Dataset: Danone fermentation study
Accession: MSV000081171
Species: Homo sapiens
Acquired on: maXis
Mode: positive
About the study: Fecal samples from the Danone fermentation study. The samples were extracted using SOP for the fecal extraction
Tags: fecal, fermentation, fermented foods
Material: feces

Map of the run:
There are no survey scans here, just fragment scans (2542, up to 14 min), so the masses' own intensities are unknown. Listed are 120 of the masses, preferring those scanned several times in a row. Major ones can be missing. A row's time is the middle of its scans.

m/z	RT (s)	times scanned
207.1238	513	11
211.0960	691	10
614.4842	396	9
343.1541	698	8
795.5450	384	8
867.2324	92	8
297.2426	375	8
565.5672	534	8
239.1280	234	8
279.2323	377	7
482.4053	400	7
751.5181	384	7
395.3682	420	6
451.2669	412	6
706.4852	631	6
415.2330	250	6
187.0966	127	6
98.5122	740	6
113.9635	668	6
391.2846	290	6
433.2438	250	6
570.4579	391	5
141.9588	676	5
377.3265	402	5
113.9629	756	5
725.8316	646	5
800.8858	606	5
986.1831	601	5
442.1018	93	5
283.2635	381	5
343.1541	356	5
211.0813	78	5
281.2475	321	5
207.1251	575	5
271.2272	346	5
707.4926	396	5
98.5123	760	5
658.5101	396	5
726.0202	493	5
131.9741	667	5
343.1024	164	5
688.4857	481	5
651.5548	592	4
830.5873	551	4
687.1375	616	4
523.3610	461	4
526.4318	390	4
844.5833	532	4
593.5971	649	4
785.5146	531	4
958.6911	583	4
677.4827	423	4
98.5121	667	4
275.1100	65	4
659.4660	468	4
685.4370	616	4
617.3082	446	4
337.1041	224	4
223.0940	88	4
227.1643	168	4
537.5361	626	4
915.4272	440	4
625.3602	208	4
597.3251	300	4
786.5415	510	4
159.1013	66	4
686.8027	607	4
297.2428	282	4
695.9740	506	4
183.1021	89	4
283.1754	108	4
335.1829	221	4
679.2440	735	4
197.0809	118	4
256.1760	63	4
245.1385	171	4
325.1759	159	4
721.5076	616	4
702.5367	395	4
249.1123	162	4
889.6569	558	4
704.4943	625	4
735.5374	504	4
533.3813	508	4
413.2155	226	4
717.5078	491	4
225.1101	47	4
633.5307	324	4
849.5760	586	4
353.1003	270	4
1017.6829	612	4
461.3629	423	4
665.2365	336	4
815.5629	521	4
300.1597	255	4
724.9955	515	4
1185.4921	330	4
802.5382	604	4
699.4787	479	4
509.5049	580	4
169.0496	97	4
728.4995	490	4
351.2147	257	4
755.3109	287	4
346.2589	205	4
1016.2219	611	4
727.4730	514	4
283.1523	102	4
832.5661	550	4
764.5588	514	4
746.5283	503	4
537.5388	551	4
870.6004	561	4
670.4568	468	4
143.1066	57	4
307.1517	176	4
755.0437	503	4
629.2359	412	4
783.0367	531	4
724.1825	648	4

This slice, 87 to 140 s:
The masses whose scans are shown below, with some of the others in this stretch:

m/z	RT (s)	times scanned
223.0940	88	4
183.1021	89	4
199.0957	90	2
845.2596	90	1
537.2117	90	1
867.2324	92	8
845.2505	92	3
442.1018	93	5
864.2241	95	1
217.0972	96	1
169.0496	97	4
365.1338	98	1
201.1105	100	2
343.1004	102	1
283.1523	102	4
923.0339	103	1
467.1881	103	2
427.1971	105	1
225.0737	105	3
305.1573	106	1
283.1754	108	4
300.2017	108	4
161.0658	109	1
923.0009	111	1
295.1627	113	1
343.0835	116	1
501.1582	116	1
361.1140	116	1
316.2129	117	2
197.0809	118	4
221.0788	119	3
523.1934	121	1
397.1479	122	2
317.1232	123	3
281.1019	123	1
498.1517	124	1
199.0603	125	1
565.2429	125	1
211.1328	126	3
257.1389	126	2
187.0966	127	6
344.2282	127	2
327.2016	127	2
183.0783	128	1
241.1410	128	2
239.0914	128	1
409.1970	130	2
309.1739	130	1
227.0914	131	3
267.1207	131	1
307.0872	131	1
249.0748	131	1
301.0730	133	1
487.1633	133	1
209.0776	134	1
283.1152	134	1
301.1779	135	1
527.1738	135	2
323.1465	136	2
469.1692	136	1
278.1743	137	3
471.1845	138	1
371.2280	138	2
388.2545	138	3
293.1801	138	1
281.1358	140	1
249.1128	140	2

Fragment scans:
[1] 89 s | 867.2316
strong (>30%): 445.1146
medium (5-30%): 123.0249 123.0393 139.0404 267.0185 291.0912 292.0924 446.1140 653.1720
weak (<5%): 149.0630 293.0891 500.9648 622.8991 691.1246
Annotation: Best ion formula, uncertain: C40H44NaO20+. Estimated probability 0.83.
Peak formulas, by exact mass: m/z 291.0912 C8H19O11+ | m/z 292.0924 C13H17NaO6+• | m/z 653.1720 C29H33O17+ | m/z 691.1246 C32H28NaO16+

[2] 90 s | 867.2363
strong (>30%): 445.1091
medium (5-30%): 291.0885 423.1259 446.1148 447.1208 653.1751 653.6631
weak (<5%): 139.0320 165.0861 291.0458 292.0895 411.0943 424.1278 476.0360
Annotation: Best ion formula, uncertain: C40H44NaO20+. A better scan would help confirm this. Estimated probability 0.82.
Peak formulas, by exact mass: m/z 423.1259 C18H24NaO10+ | m/z 445.1091 C20H22NaO10+

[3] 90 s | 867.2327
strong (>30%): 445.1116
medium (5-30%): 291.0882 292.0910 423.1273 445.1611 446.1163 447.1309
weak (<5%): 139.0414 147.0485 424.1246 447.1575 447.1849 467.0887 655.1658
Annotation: Best ion formula, uncertain: C40H44NaO20+. Estimated probability 0.72.
Peak formulas, by exact mass: m/z 445.1611 C25H26NaO6+ | m/z 447.1309 C13H28NaO15+

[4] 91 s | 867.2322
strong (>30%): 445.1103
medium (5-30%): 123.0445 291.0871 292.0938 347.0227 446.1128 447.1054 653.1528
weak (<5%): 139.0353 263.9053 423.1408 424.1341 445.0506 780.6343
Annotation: Composition C40H44NaO20+; not identified further. Estimated probability 0.92. Likely class: Flavonoids.
Peak formulas, by exact mass: m/z 123.0445 C7H7O2+ | m/z 291.0871 C15H15O6+ | m/z 347.0227 C10H12NaO12+ | m/z 445.1103 C20H22NaO10+ | m/z 447.1054 C23H20NaO8+

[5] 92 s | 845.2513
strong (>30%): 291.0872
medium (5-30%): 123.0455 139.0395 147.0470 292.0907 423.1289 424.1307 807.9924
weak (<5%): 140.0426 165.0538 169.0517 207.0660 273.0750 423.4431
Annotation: Composition C40H45O20+; not identified further. Estimated probability 0.94. Likely class: Flavonoids.
Peak formulas, by exact mass: m/z 139.0395 C7H7O3+ | m/z 165.0538 C9H9O3+ | m/z 291.0872 C15H15O6+ | m/z 423.1289 C20H23O10+

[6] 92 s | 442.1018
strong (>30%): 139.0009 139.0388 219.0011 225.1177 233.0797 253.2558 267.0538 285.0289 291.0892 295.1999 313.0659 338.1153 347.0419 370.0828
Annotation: Low-mass fragments fit 139.0388 C7H7O3+.

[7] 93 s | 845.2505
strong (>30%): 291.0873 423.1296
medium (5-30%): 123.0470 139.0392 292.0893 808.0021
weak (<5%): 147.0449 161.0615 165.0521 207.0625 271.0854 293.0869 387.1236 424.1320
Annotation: Composition C40H45O20+; not identified further. Estimated probability 0.94. Likely class: Flavonoids.
Peak formulas, by exact mass: m/z 139.0392 C7H7O3+ | m/z 291.0873 C15H15O6+ | m/z 423.1296 C20H23O10+

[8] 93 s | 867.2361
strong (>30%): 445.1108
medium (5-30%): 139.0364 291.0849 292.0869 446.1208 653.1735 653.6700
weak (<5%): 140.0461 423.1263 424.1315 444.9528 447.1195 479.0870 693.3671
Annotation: Composition C40H44NaO20+; not identified further. Estimated probability 0.92. Likely class: Flavonoids.
Peak formulas, by exact mass: m/z 139.0364 C5H8NaO3+ | m/z 291.0849 C13H16NaO6+ | m/z 445.1108 C20H22NaO10+ | m/z 446.1208 C22H22O10+• | m/z 447.1195 C27H20NaO5+ | m/z 653.1735 C29H33O17+

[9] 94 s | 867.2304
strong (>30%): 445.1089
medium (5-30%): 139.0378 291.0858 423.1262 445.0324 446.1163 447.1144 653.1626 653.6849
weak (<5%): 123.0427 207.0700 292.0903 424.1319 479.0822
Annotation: Composition C40H44NaO20+; not identified further. Estimated probability 0.92. Likely class: Flavonoids.
Peak formulas, by exact mass: m/z 291.0858 C15H15O6+ | m/z 423.1262 C18H24NaO10+ | m/z 446.1163 C29H18O5+• | m/z 653.1626 C34H30NaO12+

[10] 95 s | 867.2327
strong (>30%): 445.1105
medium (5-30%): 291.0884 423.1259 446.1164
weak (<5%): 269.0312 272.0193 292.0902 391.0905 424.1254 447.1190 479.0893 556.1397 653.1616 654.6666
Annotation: Composition C40H44NaO20+; not identified further. Estimated probability 0.92. Likely class: Flavonoids.
Peak formulas, by exact mass: m/z 423.1259 C18H24NaO10+ | m/z 445.1105 C20H22NaO10+ | m/z 479.0893 C14H23O18+ | m/z 653.1616 C34H30NaO12+

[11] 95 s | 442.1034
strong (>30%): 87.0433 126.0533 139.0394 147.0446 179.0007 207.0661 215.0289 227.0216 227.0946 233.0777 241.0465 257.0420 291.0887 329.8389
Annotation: Low-mass fragments fit 139.0394 C7H7O3+.

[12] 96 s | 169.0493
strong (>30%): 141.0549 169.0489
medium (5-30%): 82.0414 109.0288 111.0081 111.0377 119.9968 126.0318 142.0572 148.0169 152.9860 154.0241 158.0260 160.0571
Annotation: Likely formula C8H8O4 ([M+H]+, ion C8H9O4+). Estimated probability 0.90.
Candidates for C8H8O4 [M+H]+, with the chance of each: 2,6-Dimethoxyquinone, COC1=CC(=O)C=C(OC)C1=O: 0.19 | 5,6-dimethoxyfuro[3,2-b]furan, COc1oc2ccoc2c1OC: 0.12 | 3,6-dimethoxyfuro[3,2-b]furan, COc1coc2c(OC)coc12: 0.08 | other: 0.61
Peak formulas, by exact mass: m/z 109.0288 C6H5O2+ (C2H4O2 lost) | m/z 111.0081 C5H3O3+ (C3H6O lost) | m/z 126.0318 C6H6O3+• | m/z 141.0549 C7H9O3+ (CO lost) | m/z 169.0489 C8H9O4+ (precursor)

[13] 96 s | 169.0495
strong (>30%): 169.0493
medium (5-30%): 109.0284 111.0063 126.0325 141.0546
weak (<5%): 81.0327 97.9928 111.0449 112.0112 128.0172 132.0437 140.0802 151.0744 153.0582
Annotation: Likely formula C8H8O4 ([M+H]+, ion C8H9O4+). Estimated probability 0.92.
Candidates for C8H8O4 [M+H]+, with the chance of each: 3-methoxy-6-methylcyclohex-5-ene-1,2,4-trione, COC1C(=O)C=C(C)C(=O)C1=O: 0.10 | methyl 3-(5-oxo-2H-furan-3-yl)prop-2-enoate, COC(=O)C=CC1=CC(=O)OC1: 0.08 | (4-hydroxy-3-methoxyphenyl) formate, COc1cc(OC=O)ccc1O: 0.07 | 2,6-Dimethoxyquinone, COC1=CC(=O)C=C(OC)C1=O: 0.06 | other: 0.69
Peak formulas, by exact mass: m/z 81.0327 C5H5O+ (C3H4O3 lost) | m/z 109.0284 C6H5O2+ (C2H4O2 lost) | m/z 111.0449 C6H7O2+ (C2H2O2 lost) | m/z 141.0546 C7H9O3+ (CO lost) | m/z 169.0493 C8H9O4+ (precursor)

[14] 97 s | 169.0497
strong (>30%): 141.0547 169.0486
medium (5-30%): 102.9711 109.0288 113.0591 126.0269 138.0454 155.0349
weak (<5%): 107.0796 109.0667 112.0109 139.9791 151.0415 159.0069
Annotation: Likely formula C8H8O4 ([M+H]+, ion C8H9O4+). Estimated probability 0.90.
Candidates for C8H8O4 [M+H]+, with the chance of each: Citreopyrone C, COc1cc(=O)oc(C=O)c1C: 0.07 | 2-acetyl-3,5-dihydroxy-4-methylcyclopenta-2,4-dien-1-one, CC(=O)C1=C(O)C(C)=C(O)C1=O: 0.04 | 2,6-Dimethoxyquinone, COC1=CC(=O)C=C(OC)C1=O: 0.04 | other: 0.85
Peak formulas, by exact mass: m/z 109.0288 C6H5O2+ (C2H4O2 lost) | m/z 113.0591 C6H9O2+ (C2O2 lost) | m/z 141.0547 C7H9O3+ (CO lost) | m/z 155.0349 C7H7O4+ (CH2 lost) | m/z 169.0486 C8H9O4+ (precursor)

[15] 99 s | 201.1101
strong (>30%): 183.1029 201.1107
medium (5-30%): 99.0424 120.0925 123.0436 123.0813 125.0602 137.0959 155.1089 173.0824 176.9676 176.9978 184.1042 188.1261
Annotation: Low-mass fragments fit 137.0959 C9H13O+, 125.0602 C7H9O2+.

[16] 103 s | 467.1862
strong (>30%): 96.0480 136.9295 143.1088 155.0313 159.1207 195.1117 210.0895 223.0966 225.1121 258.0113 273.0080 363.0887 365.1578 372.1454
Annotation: Tentatively Rogaratinib, COCc1c(-c2cc3cc(C)cc(OC)c3s2)c2c(N)ncnn2c1CN1CCNC(=O)C1 (C23H26N6O3S, [M+H]+). A better scan would help confirm this. Estimated probability 0.51.
Candidates for C23H26N6O3S [M+H]+, with the chance of each: Rogaratinib, COCc1c(-c2cc3cc(C)cc(OC)c3s2)c2c(N)ncnn2c1CN1CCNC(=O)C1: 0.51 | other: 0.49
Peak formulas, by exact mass: m/z 159.1207 C9H19S+ | m/z 195.1117 C8H13N5O+• | m/z 372.1454 C21H18N5O2+

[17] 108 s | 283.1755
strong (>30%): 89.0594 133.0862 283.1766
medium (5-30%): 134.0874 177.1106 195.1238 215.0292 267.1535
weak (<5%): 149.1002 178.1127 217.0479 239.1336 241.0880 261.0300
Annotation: Tentatively Hexaethylene glycol, OCCOCCOCCOCCOCCOCCO (C12H26O7, [M+H]+). A better scan would help confirm this. Estimated probability 0.54.
Candidates for C12H26O7 [M+H]+, with the chance of each: Hexaethylene glycol, OCCOCCOCCOCCOCCOCCO: 0.54 | other: 0.46
Peak formulas, by exact mass: m/z 89.0594 C4H9O2+ | m/z 133.0862 C6H13O3+ | m/z 283.1766 C12H27O7+ (precursor)

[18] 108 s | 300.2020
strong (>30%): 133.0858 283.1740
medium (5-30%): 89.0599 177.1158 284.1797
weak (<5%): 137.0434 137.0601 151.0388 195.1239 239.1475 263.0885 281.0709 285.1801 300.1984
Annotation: Appears at about the same time as scan 17, and the two masses fit one molecule, C12H26O7, as [M+H]+ there and [M+NH4]+ here. Tentatively Hexaethylene glycol, OCCOCCOCCOCCOCCOCCO (C12H26O7, [M+NH4]+). A better scan would help confirm this. Estimated probability 0.54.
Candidates for C12H26O7 [M+NH4]+, with the chance of each: Hexaethylene glycol, OCCOCCOCCOCCOCCOCCO: 0.54 | other: 0.46
Peak formulas, by exact mass: m/z 89.0599 C4H9O2+ | m/z 133.0858 C6H13O3+ | m/z 137.0601 C8H9O2+ | m/z 283.1740 C12H27O7+ (NH3 lost) | m/z 300.1984 C12H30NO7+ (precursor)

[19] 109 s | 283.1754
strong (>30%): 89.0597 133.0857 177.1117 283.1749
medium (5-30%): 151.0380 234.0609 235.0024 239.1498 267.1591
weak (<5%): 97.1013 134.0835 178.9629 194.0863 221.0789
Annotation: Tentatively Hexaethylene glycol, OCCOCCOCCOCCOCCOCCO (C12H26O7, [M+H]+). A better scan would help confirm this. Estimated probability 0.54.
Candidates for C12H26O7 [M+H]+, with the chance of each: Hexaethylene glycol, OCCOCCOCCOCCOCCOCCO: 0.54 | other: 0.46
Peak formulas, by exact mass: m/z 89.0597 C4H9O2+ | m/z 97.1013 C7H13+ | m/z 133.0857 C6H13O3+ | m/z 177.1117 C8H17O4+ | m/z 239.1498 C10H23O6+ (C2H4O lost) | m/z 283.1749 C12H27O7+ (precursor)

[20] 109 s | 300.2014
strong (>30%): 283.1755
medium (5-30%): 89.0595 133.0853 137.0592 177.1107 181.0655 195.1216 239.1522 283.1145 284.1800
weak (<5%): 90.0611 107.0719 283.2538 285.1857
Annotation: Elutes with scan 17, and the two masses fit one molecule, C12H26O7, as [M+H]+ there and [M+NH4]+ here. Tentatively Hexaethylene glycol, OCCOCCOCCOCCOCCOCCO (C12H26O7, [M+NH4]+). A better scan would help confirm this. Estimated probability 0.54.
Candidates for C12H26O7 [M+NH4]+, with the chance of each: Hexaethylene glycol, OCCOCCOCCOCCOCCOCCO: 0.54 | other: 0.46
Peak formulas, by exact mass: m/z 89.0595 C4H9O2+ | m/z 133.0853 C6H13O3+ | m/z 137.0592 C8H9O2+ | m/z 283.1755 C12H27O7+ (NH3 lost)

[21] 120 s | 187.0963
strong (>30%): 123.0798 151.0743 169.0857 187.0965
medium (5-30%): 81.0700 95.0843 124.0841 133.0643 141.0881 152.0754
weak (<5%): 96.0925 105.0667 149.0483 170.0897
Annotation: Likely formula C9H14O4 ([M+H]+, ion C9H15O4+). Estimated probability 0.96.
Candidates for C9H14O4 [M+H]+, with the chance of each: 3-(7-oxooxepan-2-yl)propanoic acid, O=C(O)CCC1CCCCC(=O)O1: 0.06 | other: 0.94
Peak formulas, by exact mass: m/z 81.0700 C6H9+ | m/z 123.0798 C8H11O+ (CH2O2 + H2O lost) | m/z 133.0643 C9H9O+ (3 H2O lost) | m/z 169.0857 C9H13O3+ (H2O lost) | m/z 187.0965 C9H15O4+ (precursor)

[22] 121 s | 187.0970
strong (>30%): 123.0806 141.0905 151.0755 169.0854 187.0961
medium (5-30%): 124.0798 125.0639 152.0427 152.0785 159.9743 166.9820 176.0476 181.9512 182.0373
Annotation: Likely formula C9H14O4 ([M+H]+, ion C9H15O4+). Estimated probability 0.92.
Peak formulas, by exact mass: m/z 123.0806 C8H11O+ (CH2O2 + H2O lost) | m/z 141.0905 C8H13O2+ (CH2O2 lost) | m/z 151.0755 C9H11O2+ (2 H2O lost) | m/z 169.0854 C9H13O3+ (H2O lost) | m/z 187.0961 C9H15O4+ (precursor)

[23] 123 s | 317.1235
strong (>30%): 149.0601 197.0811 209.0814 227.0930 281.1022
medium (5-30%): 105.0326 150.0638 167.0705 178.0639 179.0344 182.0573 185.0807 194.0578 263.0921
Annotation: Composition C14H21O8+; not identified further. Estimated probability 0.98.
Peak formulas, by exact mass: m/z 105.0326 C7H5O+ | m/z 149.0601 C9H9O2+ | m/z 167.0705 C9H11O3+ | m/z 182.0573 C9H10O4+• | m/z 185.0807 C9H13O4+ | m/z 194.0578 C10H10O4+• | m/z 197.0811 C10H13O4+ | m/z 209.0814 C11H13O4+ | m/z 263.0921 C14H15O5+ (3 H2O lost) | m/z 281.1022 C14H17O6+ (2 H2O lost)

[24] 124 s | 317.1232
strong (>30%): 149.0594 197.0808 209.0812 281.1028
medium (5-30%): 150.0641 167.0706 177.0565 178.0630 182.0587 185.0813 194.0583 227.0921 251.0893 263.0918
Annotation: Composition C14H21O8+; not identified further. Estimated probability 0.98.
Peak formulas, by exact mass: m/z 149.0594 C9H9O2+ | m/z 167.0706 C9H11O3+ | m/z 178.0630 C10H10O3+• | m/z 185.0813 C9H13O4+ | m/z 194.0583 C10H10O4+• | m/z 197.0808 C10H13O4+ | m/z 209.0812 C11H13O4+ | m/z 227.0921 C11H15O5+ (C3H6O3 lost) | m/z 263.0918 C14H15O5+ (3 H2O lost) | m/z 281.1028 C14H17O6+ (2 H2O lost)

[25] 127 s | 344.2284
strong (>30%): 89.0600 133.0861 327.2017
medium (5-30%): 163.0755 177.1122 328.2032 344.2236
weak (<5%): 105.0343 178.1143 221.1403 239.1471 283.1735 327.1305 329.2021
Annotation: C14H30O8, seen as [M+NH4]+; assigned to heptaethylene glycol, OCCOCCOCCOCCOCCOCCOCCO. Estimated probability 0.97. Likely class: Organooxygen compounds.
Candidates for C14H30O8 [M+NH4]+, with the chance of each: heptaethylene glycol, OCCOCCOCCOCCOCCOCCOCCO: 0.97 | other: 0.03
Peak formulas, by exact mass: m/z 89.0600 C4H9O2+ | m/z 133.0861 C6H13O3+ | m/z 163.0755 C10H11O2+ | m/z 177.1122 C8H17O4+ | m/z 327.2017 C14H31O8+ (NH3 lost)

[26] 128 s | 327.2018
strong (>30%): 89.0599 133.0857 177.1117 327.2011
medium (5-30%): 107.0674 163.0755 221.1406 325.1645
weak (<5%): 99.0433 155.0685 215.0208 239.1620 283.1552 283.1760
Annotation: Comes out with scan 25, and the two masses fit one molecule, C14H30O8, as [M+NH4]+ there and [M+H]+ here. C14H30O8, seen as [M+H]+; assigned to heptaethylene glycol, OCCOCCOCCOCCOCCOCCOCCO. Estimated probability 0.92. Likely class: Organooxygen compounds.
Candidates for C14H30O8 [M+H]+, with the chance of each: heptaethylene glycol, OCCOCCOCCOCCOCCOCCOCCO: 0.92 | other: 0.08
Peak formulas, by exact mass: m/z 89.0599 C4H9O2+ | m/z 99.0433 C5H7O2+ | m/z 133.0857 C6H13O3+ | m/z 163.0755 C10H11O2+ | m/z 177.1117 C8H17O4+ | m/z 327.2011 C14H31O8+ (precursor)

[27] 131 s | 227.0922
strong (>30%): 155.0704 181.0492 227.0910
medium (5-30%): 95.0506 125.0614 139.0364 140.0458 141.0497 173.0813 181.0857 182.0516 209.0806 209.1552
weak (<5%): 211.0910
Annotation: Likely formula C11H14O5 ([M+H]+, ion C11H15O5+). Estimated probability 0.95. Likely class: Organooxygen compounds.
Candidates for C11H14O5 [M+H]+, with the chance of each: COc1cc(C(=O)CCO)cc(OC)c1O: 0.33 | 3-hydroxy-1-(2-hydroxy-4,5-dimethoxyphenyl)propan-1-one, COc1cc(O)c(C(=O)CCO)cc1OC: 0.15 | 3-hydroxy-1-(3-hydroxy-4,5-dimethoxyphenyl)propan-1-one, COc1cc(C(=O)CCO)cc(O)c1OC: 0.06 | 3-hydroxy-1-(2-hydroxy-4,6-dimethoxyphenyl)propan-1-one, COc1cc(O)c(C(=O)CCO)c(OC)c1: 0.03 | other: 0.43
Peak formulas, by exact mass: m/z 140.0458 C7H8O3+• | m/z 155.0704 C8H11O3+ (C3H4O2 lost) | m/z 173.0813 C8H13O4+ (C3H2O lost) | m/z 181.0492 C9H9O4+ (C2H6O lost) | m/z 181.0857 C10H13O3+ (CH2O2 lost) | m/z 209.0806 C11H13O4+ (H2O lost) | m/z 227.0910 C11H15O5+ (precursor)

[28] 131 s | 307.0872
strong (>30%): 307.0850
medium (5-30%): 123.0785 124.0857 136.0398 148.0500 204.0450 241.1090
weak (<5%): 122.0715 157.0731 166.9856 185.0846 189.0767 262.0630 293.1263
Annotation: Composition C13H15N4O3S+; not identified further. A better scan would help confirm this.

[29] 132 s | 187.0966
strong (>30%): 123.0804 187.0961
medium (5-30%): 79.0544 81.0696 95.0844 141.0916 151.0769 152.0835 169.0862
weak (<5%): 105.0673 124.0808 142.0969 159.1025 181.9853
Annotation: Likely formula C9H14O4 ([M+H]+, ion C9H15O4+). Estimated probability 0.97.
Candidates for C9H14O4 [M+H]+, with the chance of each: 3-(7-oxooxepan-2-yl)propanoic acid, O=C(O)CCC1CCCCC(=O)O1: 0.06 | other: 0.94
Peak formulas, by exact mass: m/z 79.0544 C6H7+ | m/z 81.0696 C6H9+ | m/z 123.0804 C8H11O+ (CH2O2 + H2O lost) | m/z 141.0916 C8H13O2+ (CH2O2 lost) | m/z 159.1025 C8H15O3+ (CO lost) | m/z 169.0862 C9H13O3+ (H2O lost) | m/z 187.0961 C9H15O4+ (precursor)

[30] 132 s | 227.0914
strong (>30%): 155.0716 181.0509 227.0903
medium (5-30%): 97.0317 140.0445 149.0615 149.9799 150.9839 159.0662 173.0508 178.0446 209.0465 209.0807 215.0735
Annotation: Likely formula C11H14O5 ([M+H]+, ion C11H15O5+).

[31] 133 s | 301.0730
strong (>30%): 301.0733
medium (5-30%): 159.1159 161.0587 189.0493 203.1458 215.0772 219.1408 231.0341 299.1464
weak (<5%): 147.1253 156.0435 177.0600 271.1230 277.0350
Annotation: Best ion formula, uncertain: C16H14ClN2O2+. A better scan would help confirm this.

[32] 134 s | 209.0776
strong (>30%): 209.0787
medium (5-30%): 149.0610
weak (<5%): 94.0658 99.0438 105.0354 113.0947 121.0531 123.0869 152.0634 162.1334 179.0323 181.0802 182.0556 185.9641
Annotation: Best ion formula, uncertain: C9H14NaO4+. A better scan would help confirm this.

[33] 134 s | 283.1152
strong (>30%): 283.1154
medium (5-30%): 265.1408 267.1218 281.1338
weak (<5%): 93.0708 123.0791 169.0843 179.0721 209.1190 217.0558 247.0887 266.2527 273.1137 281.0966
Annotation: Best ion formula, uncertain: C12H20NaO6+.

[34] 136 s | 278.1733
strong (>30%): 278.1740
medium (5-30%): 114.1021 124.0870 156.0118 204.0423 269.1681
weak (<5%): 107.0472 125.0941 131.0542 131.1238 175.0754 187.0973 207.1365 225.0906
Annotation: Low-mass fragments fit 114.1021 C5H12N3+.

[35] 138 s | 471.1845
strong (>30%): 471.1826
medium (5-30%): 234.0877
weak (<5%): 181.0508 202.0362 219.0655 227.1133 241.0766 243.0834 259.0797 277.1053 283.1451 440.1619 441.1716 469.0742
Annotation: Best ion formula, uncertain: C20H32NaO11+. This spectrum alone may not be enough to confirm it.

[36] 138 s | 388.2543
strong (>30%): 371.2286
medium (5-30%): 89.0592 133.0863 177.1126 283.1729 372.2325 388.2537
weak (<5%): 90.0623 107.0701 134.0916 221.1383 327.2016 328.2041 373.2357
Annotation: [M+NH4]+ of C16H34O9, probably Octaethylene glycol, OCCOCCOCCOCCOCCOCCOCCOCCO. Estimated probability 0.90. Likely class: Organooxygen compounds.
Candidates for C16H34O9 [M+NH4]+, with the chance of each: Octaethylene glycol, OCCOCCOCCOCCOCCOCCOCCOCCO: 0.90 | other: 0.10
Peak formulas, by exact mass: m/z 89.0592 C4H9O2+ | m/z 133.0863 C6H13O3+ | m/z 177.1126 C8H17O4+ | m/z 371.2286 C16H35O9+ (NH3 lost) | m/z 388.2537 C16H38NO9+ (precursor)

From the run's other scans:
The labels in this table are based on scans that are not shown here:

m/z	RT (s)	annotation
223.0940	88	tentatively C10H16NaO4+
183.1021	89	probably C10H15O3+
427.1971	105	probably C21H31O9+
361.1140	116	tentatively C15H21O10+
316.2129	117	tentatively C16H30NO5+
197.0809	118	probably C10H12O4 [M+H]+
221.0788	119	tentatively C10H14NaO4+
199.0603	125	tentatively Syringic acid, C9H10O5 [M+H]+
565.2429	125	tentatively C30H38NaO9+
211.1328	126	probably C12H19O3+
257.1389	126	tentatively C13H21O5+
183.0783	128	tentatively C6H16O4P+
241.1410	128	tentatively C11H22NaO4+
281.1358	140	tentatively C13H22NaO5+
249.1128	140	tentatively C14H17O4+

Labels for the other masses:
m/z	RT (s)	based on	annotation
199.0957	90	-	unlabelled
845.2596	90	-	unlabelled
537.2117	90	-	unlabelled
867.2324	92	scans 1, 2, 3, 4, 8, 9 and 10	tentatively C40H44NaO20+
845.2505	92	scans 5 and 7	C40H45O20+
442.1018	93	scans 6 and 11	unlabelled
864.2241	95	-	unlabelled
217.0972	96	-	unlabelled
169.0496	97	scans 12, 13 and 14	probably C8H8O4 [M+H]+
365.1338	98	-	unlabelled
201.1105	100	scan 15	unlabelled
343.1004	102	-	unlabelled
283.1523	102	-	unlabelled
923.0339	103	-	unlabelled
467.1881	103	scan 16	tentatively Rogaratinib, C23H26N6O3S [M+H]+
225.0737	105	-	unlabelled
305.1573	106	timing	probably [M+Na]+ of the molecule that gives 283.1754 (tentatively Hexaethylene glycol), usually a lab contaminant
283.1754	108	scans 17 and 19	tentatively Hexaethylene glycol, C12H26O7 [M+H]+, usually a lab contaminant
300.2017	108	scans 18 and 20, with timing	probably [M+NH4]+ of the molecule that gives 283.1754 (tentatively Hexaethylene glycol), usually a lab contaminant
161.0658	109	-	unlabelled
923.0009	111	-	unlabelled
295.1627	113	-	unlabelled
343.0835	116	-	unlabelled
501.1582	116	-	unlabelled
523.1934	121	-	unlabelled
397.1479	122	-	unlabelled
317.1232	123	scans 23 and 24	C14H21O8+
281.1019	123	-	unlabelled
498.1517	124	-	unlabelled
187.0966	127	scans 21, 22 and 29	probably C9H14O4 [M+H]+
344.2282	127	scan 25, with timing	probably [M+NH4]+ of the molecule that gives 327.2016 (heptaethylene glycol), usually a lab contaminant
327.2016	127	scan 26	heptaethylene glycol, C14H30O8 [M+H]+, usually a lab contaminant
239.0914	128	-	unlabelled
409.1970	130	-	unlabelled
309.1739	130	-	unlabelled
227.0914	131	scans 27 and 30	probably C11H14O5 [M+H]+
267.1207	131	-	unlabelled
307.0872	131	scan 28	probably C13H15N4O3S+
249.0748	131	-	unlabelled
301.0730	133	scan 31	tentatively C16H14ClN2O2+
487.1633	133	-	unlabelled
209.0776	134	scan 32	tentatively C9H14NaO4+
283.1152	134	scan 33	tentatively C12H20NaO6+
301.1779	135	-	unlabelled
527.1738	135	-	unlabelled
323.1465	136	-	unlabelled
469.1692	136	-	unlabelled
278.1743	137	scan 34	unlabelled
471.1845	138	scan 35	tentatively C20H32NaO11+
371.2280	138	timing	probably [M+H]+ of the molecule that gives 388.2545 (likely Octaethylene glycol), usually a lab contaminant
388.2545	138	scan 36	likely Octaethylene glycol, C16H34O9 [M+NH4]+, usually a lab contaminant
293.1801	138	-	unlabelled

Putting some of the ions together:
- At 108 s, 3 masses probably come from one molecule, tentatively Hexaethylene glycol (C12H26O7), usually a lab contaminant: 283.1754 [M+H]+, 305.1573 [M+Na]+ and 300.2017 [M+NH4]+.
- At 127 s, 2 masses probably come from one molecule, heptaethylene glycol (C14H30O8), usually a lab contaminant: 327.2016 [M+H]+ and 344.2282 [M+NH4]+.
- At 138 s, 2 masses probably come from one molecule, likely Octaethylene glycol (C16H34O9), usually a lab contaminant: 388.2545 [M+NH4]+ and 371.2280 [M+H]+.